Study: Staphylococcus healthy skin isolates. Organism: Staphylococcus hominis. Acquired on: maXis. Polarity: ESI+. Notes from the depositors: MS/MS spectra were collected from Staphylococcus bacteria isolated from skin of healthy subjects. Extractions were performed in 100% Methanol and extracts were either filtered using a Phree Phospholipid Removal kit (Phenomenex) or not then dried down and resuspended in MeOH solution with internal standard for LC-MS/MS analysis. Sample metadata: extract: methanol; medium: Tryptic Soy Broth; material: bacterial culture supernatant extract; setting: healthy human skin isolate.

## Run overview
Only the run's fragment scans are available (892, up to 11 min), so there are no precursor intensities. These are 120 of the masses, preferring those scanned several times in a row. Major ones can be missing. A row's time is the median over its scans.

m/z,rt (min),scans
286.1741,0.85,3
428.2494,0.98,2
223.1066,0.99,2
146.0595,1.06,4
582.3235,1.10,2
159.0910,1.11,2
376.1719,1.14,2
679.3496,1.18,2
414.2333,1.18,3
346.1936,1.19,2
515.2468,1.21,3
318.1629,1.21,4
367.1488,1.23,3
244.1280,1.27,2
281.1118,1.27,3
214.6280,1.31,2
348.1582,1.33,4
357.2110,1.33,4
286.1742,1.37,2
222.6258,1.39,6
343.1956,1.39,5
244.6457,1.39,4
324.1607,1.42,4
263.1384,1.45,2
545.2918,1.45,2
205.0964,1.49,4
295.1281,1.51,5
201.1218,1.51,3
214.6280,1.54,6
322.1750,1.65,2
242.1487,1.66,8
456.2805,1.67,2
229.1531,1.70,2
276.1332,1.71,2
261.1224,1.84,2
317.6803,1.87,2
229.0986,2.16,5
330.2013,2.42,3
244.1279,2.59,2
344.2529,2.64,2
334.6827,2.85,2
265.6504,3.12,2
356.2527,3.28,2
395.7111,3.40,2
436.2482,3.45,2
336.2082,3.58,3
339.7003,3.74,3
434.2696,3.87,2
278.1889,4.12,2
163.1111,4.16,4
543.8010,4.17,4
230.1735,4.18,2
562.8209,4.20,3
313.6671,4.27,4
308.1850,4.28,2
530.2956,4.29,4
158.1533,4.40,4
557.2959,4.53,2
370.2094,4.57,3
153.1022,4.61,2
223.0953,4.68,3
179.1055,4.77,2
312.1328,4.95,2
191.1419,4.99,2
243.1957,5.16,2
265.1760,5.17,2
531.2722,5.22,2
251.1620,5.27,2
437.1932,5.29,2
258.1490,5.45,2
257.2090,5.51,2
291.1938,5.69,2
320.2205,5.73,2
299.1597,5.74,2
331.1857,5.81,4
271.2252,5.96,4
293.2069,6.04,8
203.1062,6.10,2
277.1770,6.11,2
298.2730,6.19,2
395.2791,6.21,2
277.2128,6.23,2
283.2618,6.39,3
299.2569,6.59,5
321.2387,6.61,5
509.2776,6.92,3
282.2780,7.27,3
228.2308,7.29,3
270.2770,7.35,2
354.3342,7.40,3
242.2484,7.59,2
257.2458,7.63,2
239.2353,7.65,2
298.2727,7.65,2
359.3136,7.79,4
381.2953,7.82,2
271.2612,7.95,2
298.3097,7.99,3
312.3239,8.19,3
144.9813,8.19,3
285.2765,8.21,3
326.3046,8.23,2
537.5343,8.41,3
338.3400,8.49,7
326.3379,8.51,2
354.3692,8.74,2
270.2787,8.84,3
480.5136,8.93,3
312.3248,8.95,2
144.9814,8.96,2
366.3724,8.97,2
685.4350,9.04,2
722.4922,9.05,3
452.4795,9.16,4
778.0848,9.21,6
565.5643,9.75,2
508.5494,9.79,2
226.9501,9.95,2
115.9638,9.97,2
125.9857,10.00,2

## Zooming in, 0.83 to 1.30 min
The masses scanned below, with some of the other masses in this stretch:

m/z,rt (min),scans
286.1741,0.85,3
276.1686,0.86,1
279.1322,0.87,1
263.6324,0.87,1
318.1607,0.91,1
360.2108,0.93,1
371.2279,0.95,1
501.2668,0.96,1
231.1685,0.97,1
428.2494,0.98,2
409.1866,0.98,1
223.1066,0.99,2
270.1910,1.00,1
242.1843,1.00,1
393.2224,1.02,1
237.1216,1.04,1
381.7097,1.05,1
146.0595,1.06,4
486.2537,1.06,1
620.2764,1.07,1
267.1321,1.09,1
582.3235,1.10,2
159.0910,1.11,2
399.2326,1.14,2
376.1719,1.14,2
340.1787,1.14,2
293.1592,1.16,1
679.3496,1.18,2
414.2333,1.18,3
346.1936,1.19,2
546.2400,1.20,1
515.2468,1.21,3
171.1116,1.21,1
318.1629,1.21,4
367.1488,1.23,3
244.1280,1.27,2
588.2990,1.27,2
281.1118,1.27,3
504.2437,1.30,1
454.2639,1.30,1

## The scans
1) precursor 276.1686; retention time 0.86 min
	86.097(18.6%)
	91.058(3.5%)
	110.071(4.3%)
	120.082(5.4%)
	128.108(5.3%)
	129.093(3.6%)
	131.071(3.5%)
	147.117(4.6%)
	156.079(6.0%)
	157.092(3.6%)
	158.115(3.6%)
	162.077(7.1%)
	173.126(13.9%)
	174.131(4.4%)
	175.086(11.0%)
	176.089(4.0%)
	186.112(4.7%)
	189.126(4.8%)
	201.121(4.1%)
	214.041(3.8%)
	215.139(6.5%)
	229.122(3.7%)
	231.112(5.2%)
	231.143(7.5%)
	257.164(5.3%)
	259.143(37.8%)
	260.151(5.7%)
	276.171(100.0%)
Ion C15H22N3O2+, likely [M+H]+ of C15H21N3O2; structure open. A better scan would help confirm this. Confidence 0.72.
Fragment ions:
276.171: C15H22N3O2+ (precursor)
259.143: C15H19N2O2+ (NH3 lost)
231.112: C13H15N2O2+ (C2H7N lost)
189.126: C13H17O+ (C2H5N3O lost)
175.086: C10H11N2O+ (C5H11NO lost)
156.079: C11H10N+ (C4H12N2O2 lost)
147.117: C11H15+ (C4H7N3O2 lost)
128.108: C7H14NO+ (C8H8N2O lost)
120.082: C8H10N+ (C7H12N2O2 lost)
110.071: C5H8N3+ (C10H14O2 lost)
86.097: C5H12N+ (C10H10N2O2 lost)

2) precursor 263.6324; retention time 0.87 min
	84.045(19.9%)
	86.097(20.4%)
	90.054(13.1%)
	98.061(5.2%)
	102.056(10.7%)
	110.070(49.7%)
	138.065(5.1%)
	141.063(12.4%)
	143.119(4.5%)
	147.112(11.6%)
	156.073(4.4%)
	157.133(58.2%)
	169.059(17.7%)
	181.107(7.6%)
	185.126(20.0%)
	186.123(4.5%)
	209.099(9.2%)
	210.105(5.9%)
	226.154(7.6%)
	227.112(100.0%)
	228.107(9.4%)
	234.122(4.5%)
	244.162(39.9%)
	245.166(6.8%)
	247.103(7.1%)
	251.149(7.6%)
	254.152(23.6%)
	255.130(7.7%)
No formula scored well. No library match.

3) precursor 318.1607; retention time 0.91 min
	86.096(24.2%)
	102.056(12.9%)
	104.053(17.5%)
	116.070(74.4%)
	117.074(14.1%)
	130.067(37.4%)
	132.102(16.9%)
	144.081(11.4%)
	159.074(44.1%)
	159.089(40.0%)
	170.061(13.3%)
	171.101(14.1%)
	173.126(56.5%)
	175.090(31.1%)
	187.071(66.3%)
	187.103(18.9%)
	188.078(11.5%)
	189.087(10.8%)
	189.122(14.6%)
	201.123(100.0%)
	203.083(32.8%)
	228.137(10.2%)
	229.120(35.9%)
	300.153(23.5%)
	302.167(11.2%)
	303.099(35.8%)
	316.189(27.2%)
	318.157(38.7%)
Neutral losses: H2O to 300.153. Fragments with one fitting formula: 116.070 C5H10NO2+, 102.056 C4H8NO2+, 86.096 C5H12N+. Often a marker: 86.096 (leucine or isoleucine immonium); isomers are possible. No formula scored well. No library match.

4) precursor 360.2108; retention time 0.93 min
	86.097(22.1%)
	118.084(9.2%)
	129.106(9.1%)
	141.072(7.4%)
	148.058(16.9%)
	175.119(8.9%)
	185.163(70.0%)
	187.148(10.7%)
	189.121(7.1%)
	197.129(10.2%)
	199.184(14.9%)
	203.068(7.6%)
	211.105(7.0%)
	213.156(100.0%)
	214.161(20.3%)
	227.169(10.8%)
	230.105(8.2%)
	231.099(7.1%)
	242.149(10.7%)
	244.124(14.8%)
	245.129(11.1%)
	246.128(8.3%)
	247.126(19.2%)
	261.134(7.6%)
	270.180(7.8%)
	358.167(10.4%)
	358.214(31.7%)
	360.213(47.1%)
Ion C16H30N3O6+, likely [M+H]+ of C16H29N3O6; structure open.

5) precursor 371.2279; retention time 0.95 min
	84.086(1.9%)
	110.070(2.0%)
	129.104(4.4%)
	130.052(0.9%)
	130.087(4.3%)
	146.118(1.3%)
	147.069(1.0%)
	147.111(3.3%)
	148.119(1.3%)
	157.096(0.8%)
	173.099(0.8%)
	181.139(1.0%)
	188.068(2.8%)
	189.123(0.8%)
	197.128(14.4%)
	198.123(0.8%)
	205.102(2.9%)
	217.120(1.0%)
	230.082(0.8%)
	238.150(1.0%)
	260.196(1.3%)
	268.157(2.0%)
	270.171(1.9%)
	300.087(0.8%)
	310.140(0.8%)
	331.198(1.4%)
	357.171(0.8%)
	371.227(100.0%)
Best ion formula, uncertain: C17H31N4O5+. A better scan would help confirm this. Confidence 0.81.
Fragment ions:
371.227: C17H31N4O5+ (precursor)
331.198: C14H27N4O5+ (C3H4 lost)
270.171: C14H24NO4+ (C3H7N3O lost)
268.157: C14H22NO4+ (C3H9N3O lost)
260.196: C12H26N3O3+ (C5H5NO2 lost)
198.123: C9H16N3O2+ (C8H15NO3 lost)
197.128: C10H17N2O2+ (C7H14N2O3 lost)
189.123: C8H17N2O3+ (C9H14N2O2 lost)
157.096: C7H13N2O2+
146.118: C7H16NO2+
130.087: C6H12NO2+
110.070: C5H8N3+

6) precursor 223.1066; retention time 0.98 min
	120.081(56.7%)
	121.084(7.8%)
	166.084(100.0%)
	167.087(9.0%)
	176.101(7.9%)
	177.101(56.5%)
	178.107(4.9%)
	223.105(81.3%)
Likely Glycyl-phenylalanine, NCC(=O)NC(Cc1ccccc1)C(=O)O or a close isomer (C11H14N2O3, [M+H]+). Confidence 0.89.
Fragment ions:
223.105: C11H15N2O3+ (precursor)
177.101: C10H13N2O+ (CH2O2 lost)
166.084: C9H12NO2+ (C2H3NO lost)
120.081: C8H10N+ (C3H5NO3 lost)

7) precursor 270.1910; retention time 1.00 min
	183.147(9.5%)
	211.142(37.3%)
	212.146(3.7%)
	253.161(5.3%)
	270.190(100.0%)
[M+H]+ of C12H23N5O2; a weak lead is cyclo(L-Leu-Arg), CC(C)CC1NC(=O)C(CCCNC(=N)N)NC1=O or something close to it. Confidence 0.51. Likely class: Carboxylic acids and derivatives.
Structure candidates for C12H23N5O2 [M+H]+, most likely first:
cyclo(L-Leu-Arg), CC(C)CC1NC(=O)C(CCCNC(=N)N)NC1=O, p=0.36
CCC(C)C1NC(=O)C(CCCNC(=N)N)NC1=O (in silico), p=0.08
other, p=0.56

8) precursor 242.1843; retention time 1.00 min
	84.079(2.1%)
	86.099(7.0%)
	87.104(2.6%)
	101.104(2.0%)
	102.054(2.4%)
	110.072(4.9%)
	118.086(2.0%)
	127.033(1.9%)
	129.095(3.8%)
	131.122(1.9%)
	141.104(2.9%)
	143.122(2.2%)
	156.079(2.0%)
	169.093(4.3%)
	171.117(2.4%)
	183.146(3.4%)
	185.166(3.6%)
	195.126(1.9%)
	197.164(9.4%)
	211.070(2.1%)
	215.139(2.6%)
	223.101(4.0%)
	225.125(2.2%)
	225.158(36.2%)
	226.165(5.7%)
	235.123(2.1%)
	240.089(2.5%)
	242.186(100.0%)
The ion is C12H24N3O2+. A better scan would help confirm this. Confidence 0.92.
Structure candidates for C12H23N3O2 [M+H]+, most likely first:
3-(4-aminobutyl)-6-(2-methylpropyl)piperazine-2,5-dione, CC(C)CC1NC(=O)C(CCCCN)NC1=O, p=0.33
3-(4-aminobutyl)-6-[(2S)-butan-2-yl]piperazine-2,5-dione, CCC(C)C1NC(=O)C(CCCCN)NC1=O (in silico), p=0.08
other, p=0.59
Fragment ions:
242.186: C12H24N3O2+ (precursor)
225.158: C12H21N2O2+ (NH3 lost)
197.164: C11H21N2O+ (CH3NO lost)
185.166: C10H21N2O+ (C2H3NO lost)
141.104: C7H13N2O+ (C5H11NO lost)
118.086: C5H12NO2+ (C7H12N2 lost)
110.072: C5H8N3+ (C7H16O2 lost)
102.054: C4H8NO2+ (C8H16N2 lost)
84.079: C5H10N+ (C7H14N2O2 lost)

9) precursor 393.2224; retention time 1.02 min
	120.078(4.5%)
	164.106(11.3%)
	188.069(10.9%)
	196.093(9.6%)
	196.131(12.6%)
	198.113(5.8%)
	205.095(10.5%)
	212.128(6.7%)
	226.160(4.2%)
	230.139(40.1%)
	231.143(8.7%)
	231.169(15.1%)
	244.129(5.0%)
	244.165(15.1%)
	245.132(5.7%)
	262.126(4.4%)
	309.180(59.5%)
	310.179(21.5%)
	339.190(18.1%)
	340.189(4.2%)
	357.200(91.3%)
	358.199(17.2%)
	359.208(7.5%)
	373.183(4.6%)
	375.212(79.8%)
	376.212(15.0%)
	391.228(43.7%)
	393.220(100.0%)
Best ion formula, uncertain: C17H33N2O8+. A better scan would help confirm this. Confidence 0.83.
Fragment ions:
393.220: C17H33N2O8+ (precursor)
375.212: C17H31N2O7+ (H2O lost)
357.200: C17H29N2O6+ (2 H2O lost)
339.190: C17H27N2O5+ (3 H2O lost)
309.180: C16H25N2O4+
262.126: C11H20NO6+ (C6H13NO2 lost)
231.169: C11H23N2O3+ (C6H10O5 lost)
230.139: C11H20NO4+ (C6H13NO4 lost)
226.160: C16H20N+
212.128: C11H18NO3+ (C6H15NO5 lost)
205.095: C11H13N2O2+
198.113: C10H16NO3+ (C7H17NO5 lost)
196.131: C11H18NO2+ (C6H15NO6 lost)
188.069: C11H10NO2+
164.106: C10H14NO+

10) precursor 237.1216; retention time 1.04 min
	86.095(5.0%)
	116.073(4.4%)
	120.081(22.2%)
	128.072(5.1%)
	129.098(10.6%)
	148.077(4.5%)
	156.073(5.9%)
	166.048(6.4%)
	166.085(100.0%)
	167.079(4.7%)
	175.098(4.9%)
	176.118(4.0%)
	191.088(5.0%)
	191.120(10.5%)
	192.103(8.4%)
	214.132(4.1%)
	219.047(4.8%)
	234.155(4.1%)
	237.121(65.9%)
Likely Ala-phe, CC(N)C(=O)NC(Cc1ccccc1)C(=O)O or a close isomer (C12H16N2O3, [M+H]+). Confidence 0.74. Likely class: Carboxylic acids and derivatives.
Structure candidates for C12H16N2O3 [M+H]+, most likely first:
Ala-phe, CC(N)C(=O)NC(Cc1ccccc1)C(=O)O, p=0.43
other, p=0.57
Fragment ions:
237.121: C12H17N2O3+ (precursor)
192.103: C11H14NO2+ (CH3NO lost)
166.085: C9H12NO2+ (C3H5NO lost)
166.048: C8H8NO3+ (C4H9N lost)
148.077: C9H10NO+ (C3H7NO2 lost)
128.072: C6H10NO2+ (C6H7NO lost)
120.081: C8H10N+ (C4H7NO3 lost)
86.095: C5H12N+ (C7H5NO3 lost)

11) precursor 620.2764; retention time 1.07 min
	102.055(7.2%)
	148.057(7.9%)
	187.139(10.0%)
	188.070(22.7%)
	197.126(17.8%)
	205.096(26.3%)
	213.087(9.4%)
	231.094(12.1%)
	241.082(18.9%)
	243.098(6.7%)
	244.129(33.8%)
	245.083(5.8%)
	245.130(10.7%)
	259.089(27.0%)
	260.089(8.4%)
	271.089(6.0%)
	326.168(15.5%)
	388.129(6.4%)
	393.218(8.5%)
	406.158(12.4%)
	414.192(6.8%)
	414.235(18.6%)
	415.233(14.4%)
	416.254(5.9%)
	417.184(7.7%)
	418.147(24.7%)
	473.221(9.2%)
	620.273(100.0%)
Ion C25H42N5O13+, likely [M+H]+ of C25H41N5O13; structure open. A better scan would help confirm this. Confidence 0.90.
Fragment ions:
620.273: C25H42N5O13+ (precursor)
418.147: C16H24N3O10+
388.129: C10H22N5O11+
244.129: C10H18N3O4+
241.082: C10H13N2O5+
213.087: C9H13N2O4+
205.096: C11H13N2O2+
188.070: C11H10NO2+
102.055: C4H8NO2+

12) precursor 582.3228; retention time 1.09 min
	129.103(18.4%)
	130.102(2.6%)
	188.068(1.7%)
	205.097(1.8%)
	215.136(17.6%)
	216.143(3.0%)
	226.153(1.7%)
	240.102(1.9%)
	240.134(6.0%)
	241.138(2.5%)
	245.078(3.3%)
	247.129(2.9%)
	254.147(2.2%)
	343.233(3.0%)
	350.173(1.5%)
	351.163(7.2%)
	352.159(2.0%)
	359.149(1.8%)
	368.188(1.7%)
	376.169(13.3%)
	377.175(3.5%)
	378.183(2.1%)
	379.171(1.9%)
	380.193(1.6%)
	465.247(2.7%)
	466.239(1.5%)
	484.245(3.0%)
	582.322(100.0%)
Ion C26H44N7O8+, likely [M+H]+ of C26H43N7O8; structure open. Confidence 0.83.
Structure candidates for C26H43N7O8 [M+H]+, most likely first:
CC(C)C(NC(=O)C1CCCN1C(=O)C(CCCCN)NC(=O)C(CCC(N)=O)NC(=O)C1CCC(=O)N1)C(=O)O (in silico), p=0.15
other, p=0.85
Fragment ions:
582.322: C26H44N7O8+ (precursor)
484.245: C21H34N5O8+ (C5H10N2 lost)
378.183: C15H28N3O8+
368.188: C11H26N7O7+
359.149: C20H23O6+
350.173: C17H24N3O5+
240.134: C11H18N3O3+
216.143: C8H18N5O2+
205.097: C11H13N2O2+
129.103: C6H13N2O+

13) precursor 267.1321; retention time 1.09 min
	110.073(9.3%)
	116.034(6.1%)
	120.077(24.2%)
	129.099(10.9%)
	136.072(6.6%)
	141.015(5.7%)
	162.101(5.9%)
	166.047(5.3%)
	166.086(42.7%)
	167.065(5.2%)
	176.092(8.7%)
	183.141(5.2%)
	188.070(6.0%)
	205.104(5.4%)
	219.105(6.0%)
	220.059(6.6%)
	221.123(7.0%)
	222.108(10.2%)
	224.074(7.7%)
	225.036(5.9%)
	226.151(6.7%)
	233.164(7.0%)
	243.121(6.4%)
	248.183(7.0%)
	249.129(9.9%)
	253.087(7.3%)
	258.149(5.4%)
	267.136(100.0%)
The ion is C13H19N2O4+. A better scan would help confirm this.

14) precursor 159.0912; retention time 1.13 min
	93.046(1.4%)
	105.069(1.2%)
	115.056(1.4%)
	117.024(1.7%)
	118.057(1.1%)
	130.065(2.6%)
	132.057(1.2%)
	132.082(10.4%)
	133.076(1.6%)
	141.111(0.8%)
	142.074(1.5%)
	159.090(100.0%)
Ion C10H11N2+, likely [M+H]+ of C10H10N2; structure open. Confidence 0.81.
Structure candidates for C10H10N2 [M+H]+, most likely first:
1,5-Naphthalenediamine, Nc1cccc2c(N)cccc12, p=0.34
1,2,3,4-tetrahydropyrrolo[2,3-b]indole, c1ccc2c3c([nH]c2c1)NCC3, p=0.14
2,4,6,8-tetrahydropyrrolo[3,4-f]isoindole, c1[nH]cc2c1Cc1c[nH]cc1C2, p=0.07
2-(1H-indol-3-yl)ethanimine, N=CCc1c[nH]c2ccccc12, p=0.03
1,4 Naphthalene diamine, Nc1ccc(N)c2ccccc12, p=0.03
other, p=0.39
Fragment ions:
159.090: C10H11N2+ (precursor)
133.076: C8H9N2+ (C2H2 lost)
132.082: C9H10N+ (HCN lost)
130.065: C9H8N+ (CH3N lost)
105.069: C8H9+ (C2H2N2 lost)
93.046: C5H5N2+ (C5H6 lost)

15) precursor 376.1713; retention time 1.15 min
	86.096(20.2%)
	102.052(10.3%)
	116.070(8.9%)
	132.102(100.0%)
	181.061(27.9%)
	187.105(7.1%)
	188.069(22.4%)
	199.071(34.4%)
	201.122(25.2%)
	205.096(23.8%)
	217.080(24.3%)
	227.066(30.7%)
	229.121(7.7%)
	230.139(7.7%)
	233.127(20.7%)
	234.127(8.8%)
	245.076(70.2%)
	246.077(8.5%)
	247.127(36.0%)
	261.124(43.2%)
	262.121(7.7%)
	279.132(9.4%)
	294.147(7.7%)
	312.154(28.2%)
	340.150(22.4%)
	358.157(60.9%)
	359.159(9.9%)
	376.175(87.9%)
Best ion formula, uncertain: C15H26N3O8+. A better scan would help confirm this. Confidence 0.68.
Fragment ions:
376.175: C15H26N3O8+ (precursor)
358.157: C15H24N3O7+ (H2O lost)
340.150: C15H22N3O6+ (2 H2O lost)
312.154: C14H22N3O5+ (CH2O2 + H2O lost)
294.147: C14H20N3O4+
279.132: C14H19N2O4+
262.121: C13H16N3O3+
261.124: C14H17N2O3+
247.127: C10H19N2O5+ (C5H7NO3 lost)
245.076: C9H13N2O6+ (C6H13NO2 lost)
233.127: C13H17N2O2+
230.139: C11H20NO4+ (C4H6N2O4 lost)
227.066: C9H11N2O5+ (C6H15NO3 lost)
217.080: C8H13N2O5+ (C7H13NO3 lost)
205.096: C11H13N2O2+
201.122: C9H17N2O3+ (C6H9NO5 lost)
199.071: C8H11N2O4+ (C7H15NO4 lost)
188.069: C11H10NO2+
187.105: C8H15N2O3+ (C7H11NO5 lost)
181.061: C8H9N2O3+ (C7H17NO5 lost)
132.102: C6H14NO2+
116.070: C5H10NO2+
86.096: C5H12N+

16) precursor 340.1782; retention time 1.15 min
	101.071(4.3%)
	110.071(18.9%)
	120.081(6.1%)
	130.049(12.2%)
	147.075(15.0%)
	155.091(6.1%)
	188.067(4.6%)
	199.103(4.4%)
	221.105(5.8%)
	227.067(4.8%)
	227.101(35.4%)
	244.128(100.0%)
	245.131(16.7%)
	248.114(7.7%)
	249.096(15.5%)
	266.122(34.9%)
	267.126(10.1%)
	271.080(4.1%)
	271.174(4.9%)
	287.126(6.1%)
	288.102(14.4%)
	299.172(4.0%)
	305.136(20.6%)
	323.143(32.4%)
Best ion formula, uncertain: C18H22N5O2+. A better scan would help confirm this. Much of the strong signal is not assigned to this ion.

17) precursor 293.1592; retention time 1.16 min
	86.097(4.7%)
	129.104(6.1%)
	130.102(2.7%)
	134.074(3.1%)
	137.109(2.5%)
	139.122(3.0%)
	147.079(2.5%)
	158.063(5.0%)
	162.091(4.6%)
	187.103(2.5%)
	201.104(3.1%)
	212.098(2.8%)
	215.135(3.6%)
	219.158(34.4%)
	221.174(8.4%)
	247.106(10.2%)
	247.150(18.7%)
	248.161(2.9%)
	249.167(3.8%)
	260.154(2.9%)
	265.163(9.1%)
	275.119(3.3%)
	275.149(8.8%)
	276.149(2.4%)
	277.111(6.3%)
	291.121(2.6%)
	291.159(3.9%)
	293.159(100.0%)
Best ion formula, uncertain: C14H21N4O3+.

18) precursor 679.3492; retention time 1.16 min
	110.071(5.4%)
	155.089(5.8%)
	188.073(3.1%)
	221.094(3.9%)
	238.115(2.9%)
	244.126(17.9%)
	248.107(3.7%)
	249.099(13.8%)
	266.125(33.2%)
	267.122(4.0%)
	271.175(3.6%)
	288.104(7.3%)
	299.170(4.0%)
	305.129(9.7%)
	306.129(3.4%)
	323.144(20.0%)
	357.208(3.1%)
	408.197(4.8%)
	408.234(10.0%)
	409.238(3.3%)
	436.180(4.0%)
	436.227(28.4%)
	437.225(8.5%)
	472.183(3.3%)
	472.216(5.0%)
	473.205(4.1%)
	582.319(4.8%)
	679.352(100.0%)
Best ion formula, uncertain: C29H47N10O9+. A better scan would help confirm this. Confidence 0.70.
Structure candidates for C29H46N10O9 [M+H]+, most likely first:
CC(C)CC(NC(=O)CNC(=O)C(CCC(N)=O)NC(=O)C(N)Cc1cnc[nH]1)C(=O)N1CCCC1C(=O)NC(CCC(N)=O)C(=O)O, p=0.24
CC(NC(=O)C(NC(=O)C(Cc1cnc[nH]1)NC(=O)C(N)CCC(N)=O)C(C)C)C(=O)N1CCCC1C(=O)NC(CCC(N)=O)C(=O)O (in silico), p=0.03
other, p=0.73
Fragment ions:
679.352: C29H47N10O9+ (precursor)
110.071: C5H8N3+

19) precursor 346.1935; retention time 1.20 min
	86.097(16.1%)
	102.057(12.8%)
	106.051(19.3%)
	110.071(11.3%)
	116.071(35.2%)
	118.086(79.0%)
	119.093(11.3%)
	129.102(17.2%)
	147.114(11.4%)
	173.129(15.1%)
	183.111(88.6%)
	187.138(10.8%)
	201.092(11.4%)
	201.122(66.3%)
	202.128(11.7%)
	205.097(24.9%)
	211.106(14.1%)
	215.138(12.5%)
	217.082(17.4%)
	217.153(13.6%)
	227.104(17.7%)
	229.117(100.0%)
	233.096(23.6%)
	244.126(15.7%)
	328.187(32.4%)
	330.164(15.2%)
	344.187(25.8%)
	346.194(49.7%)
[M+H]+ of C15H27N3O6; a weak lead is Glu-Val-Val, CC(C)C(NC(=O)C(NC(=O)C(N)CCC(=O)O)C(C)C)C(=O)O or something close to it. Confidence 0.51.
Structure candidates for C15H27N3O6 [M+H]+, most likely first:
Glu-Val-Val, CC(C)C(NC(=O)C(NC(=O)C(N)CCC(=O)O)C(C)C)C(=O)O, p=0.36
other, p=0.64
Fragment ions:
330.164: C14H24N3O6+ (CH4 lost)
328.187: C15H26N3O5+ (H2O lost)
244.126: C10H18N3O4+ (C5H10O2 lost)
229.117: C10H17N2O4+ (C5H11NO2 lost)
227.104: C10H15N2O4+ (C5H13NO2 lost)
217.153: C10H21N2O3+ (C5H7NO3 lost)
217.082: C8H13N2O5+ (C7H15NO lost)
215.138: C10H19N2O3+ (C5H9NO3 lost)
211.106: C10H15N2O3+ (C5H13NO3 lost)
201.122: C9H17N2O3+ (C6H11NO3 lost)
201.092: C13H13O2+
183.111: C9H15N2O2+ (C6H13NO4 lost)
173.129: C8H17N2O2+ (C7H11NO4 lost)
147.114: C6H15N2O2+ (C9H13NO4 lost)
129.102: C6H13N2O+
118.086: C5H12NO2+
116.071: C5H10NO2+
110.071: C5H8N3+
106.051: C3H8NO3+
102.057: C4H8NO2+
86.097: C5H12N+

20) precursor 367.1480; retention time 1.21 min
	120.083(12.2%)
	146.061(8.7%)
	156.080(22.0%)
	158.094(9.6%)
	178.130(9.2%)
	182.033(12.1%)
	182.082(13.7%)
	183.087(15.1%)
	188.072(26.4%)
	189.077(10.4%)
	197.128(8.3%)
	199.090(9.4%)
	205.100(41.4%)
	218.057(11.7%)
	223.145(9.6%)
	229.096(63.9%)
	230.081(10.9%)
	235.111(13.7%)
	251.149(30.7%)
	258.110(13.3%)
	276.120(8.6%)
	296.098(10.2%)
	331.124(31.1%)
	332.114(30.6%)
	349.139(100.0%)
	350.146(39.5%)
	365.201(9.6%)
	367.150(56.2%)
Ion C17H23N2O7+, likely [M+H]+ of C17H22N2O7; structure open. A better scan would help confirm this. Confidence 0.92.
Fragment ions:
367.150: C17H23N2O7+ (precursor)
349.139: C17H21N2O6+ (H2O lost)
332.114: C17H18NO6+ (H2O + NH3 lost)
258.110: C15H16NO3+ (C2H7NO4 lost)
230.081: C13H12NO3+ (C4H11NO4 lost)
229.096: C13H13N2O2+ (C4H10O5 lost)
223.145: C12H19N2O2+ (C5H4O5 lost)
205.100: C16H13+
199.090: C5H15N2O6+ (C12H8O lost)
197.128: C10H17N2O2+ (C7H6O5 lost)
188.072: C11H10NO2+ (C6H13NO5 lost)
183.087: C6H15O6+ (C11H8N2O lost)
182.082: C9H12NO3+ (C8H11NO4 lost)
156.080: C11H10N+
146.061: C9H8NO+

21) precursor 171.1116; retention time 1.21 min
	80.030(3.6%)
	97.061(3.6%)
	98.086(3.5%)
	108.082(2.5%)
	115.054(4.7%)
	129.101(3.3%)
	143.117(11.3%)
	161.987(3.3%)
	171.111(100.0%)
The ion is C8H15N2O2+. A better scan would help confirm this.

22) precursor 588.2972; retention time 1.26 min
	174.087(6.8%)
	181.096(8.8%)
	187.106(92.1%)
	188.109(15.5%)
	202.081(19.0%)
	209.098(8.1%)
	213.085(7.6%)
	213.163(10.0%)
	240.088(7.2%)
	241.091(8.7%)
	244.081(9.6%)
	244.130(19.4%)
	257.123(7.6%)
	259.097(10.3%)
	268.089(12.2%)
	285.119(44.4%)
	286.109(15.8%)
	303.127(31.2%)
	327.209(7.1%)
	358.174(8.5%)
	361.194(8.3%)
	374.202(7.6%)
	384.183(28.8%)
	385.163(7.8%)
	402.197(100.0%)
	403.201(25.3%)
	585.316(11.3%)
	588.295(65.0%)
Best ion formula, uncertain: C24H42N7O10+. Confidence 0.78.
Fragment ions:
588.295: C24H42N7O10+ (precursor)
213.163: C16H21+
187.106: C8H15N2O3+
181.096: C9H13N2O2+
174.087: C6H12N3O3+

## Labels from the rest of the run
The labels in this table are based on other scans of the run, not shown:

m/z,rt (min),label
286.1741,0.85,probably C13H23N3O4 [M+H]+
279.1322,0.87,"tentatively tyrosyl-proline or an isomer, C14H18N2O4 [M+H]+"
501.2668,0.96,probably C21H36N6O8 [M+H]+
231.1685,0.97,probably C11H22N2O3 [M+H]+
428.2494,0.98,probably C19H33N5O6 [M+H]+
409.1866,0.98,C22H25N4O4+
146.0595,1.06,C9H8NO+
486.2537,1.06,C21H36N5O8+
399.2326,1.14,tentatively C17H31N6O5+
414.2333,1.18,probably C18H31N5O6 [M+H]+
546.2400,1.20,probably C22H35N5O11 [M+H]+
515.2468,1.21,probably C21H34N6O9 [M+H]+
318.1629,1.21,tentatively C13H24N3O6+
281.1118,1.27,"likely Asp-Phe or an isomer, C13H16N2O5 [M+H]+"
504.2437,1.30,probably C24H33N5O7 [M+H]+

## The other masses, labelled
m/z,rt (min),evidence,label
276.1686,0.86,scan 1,probably C15H21N3O2 [M+H]+
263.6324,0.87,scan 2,not assigned
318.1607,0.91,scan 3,not assigned
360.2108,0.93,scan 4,probably C16H29N3O6 [M+H]+
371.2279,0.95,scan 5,tentatively C17H31N4O5+
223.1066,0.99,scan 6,"likely Glycyl-phenylalanine or an isomer, C11H14N2O3 [M+H]+"
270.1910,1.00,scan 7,"tentatively cyclo(L-Leu-Arg) or an isomer, C12H23N5O2 [M+H]+"
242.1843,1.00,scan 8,probably C12H24N3O2+
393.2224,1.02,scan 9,tentatively C17H33N2O8+
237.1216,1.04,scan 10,"likely Ala-phe or an isomer, C12H16N2O3 [M+H]+"
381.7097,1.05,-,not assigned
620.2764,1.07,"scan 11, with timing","probably C25H41N5O13 [M+H]+, though it may just be [M+K]+ of the molecule that gives 582.3235 (C26H43N7O8)"
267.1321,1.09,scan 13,probably C13H19N2O4+
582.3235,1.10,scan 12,probably C26H43N7O8 [M+H]+
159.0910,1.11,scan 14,probably C10H10N2 [M+H]+
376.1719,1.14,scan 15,tentatively C15H26N3O8+
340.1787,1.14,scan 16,tentatively C18H22N5O2+ (the spectrum may be mixed)
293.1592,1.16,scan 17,tentatively C14H21N4O3+
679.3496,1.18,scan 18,tentatively C29H47N10O9+
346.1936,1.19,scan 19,"tentatively Glu-Val-Val or an isomer, C15H27N3O6 [M+H]+"
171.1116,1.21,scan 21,probably C8H15N2O2+
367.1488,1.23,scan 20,probably C17H22N2O7 [M+H]+
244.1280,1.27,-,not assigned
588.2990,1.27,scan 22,tentatively C24H42N7O10+
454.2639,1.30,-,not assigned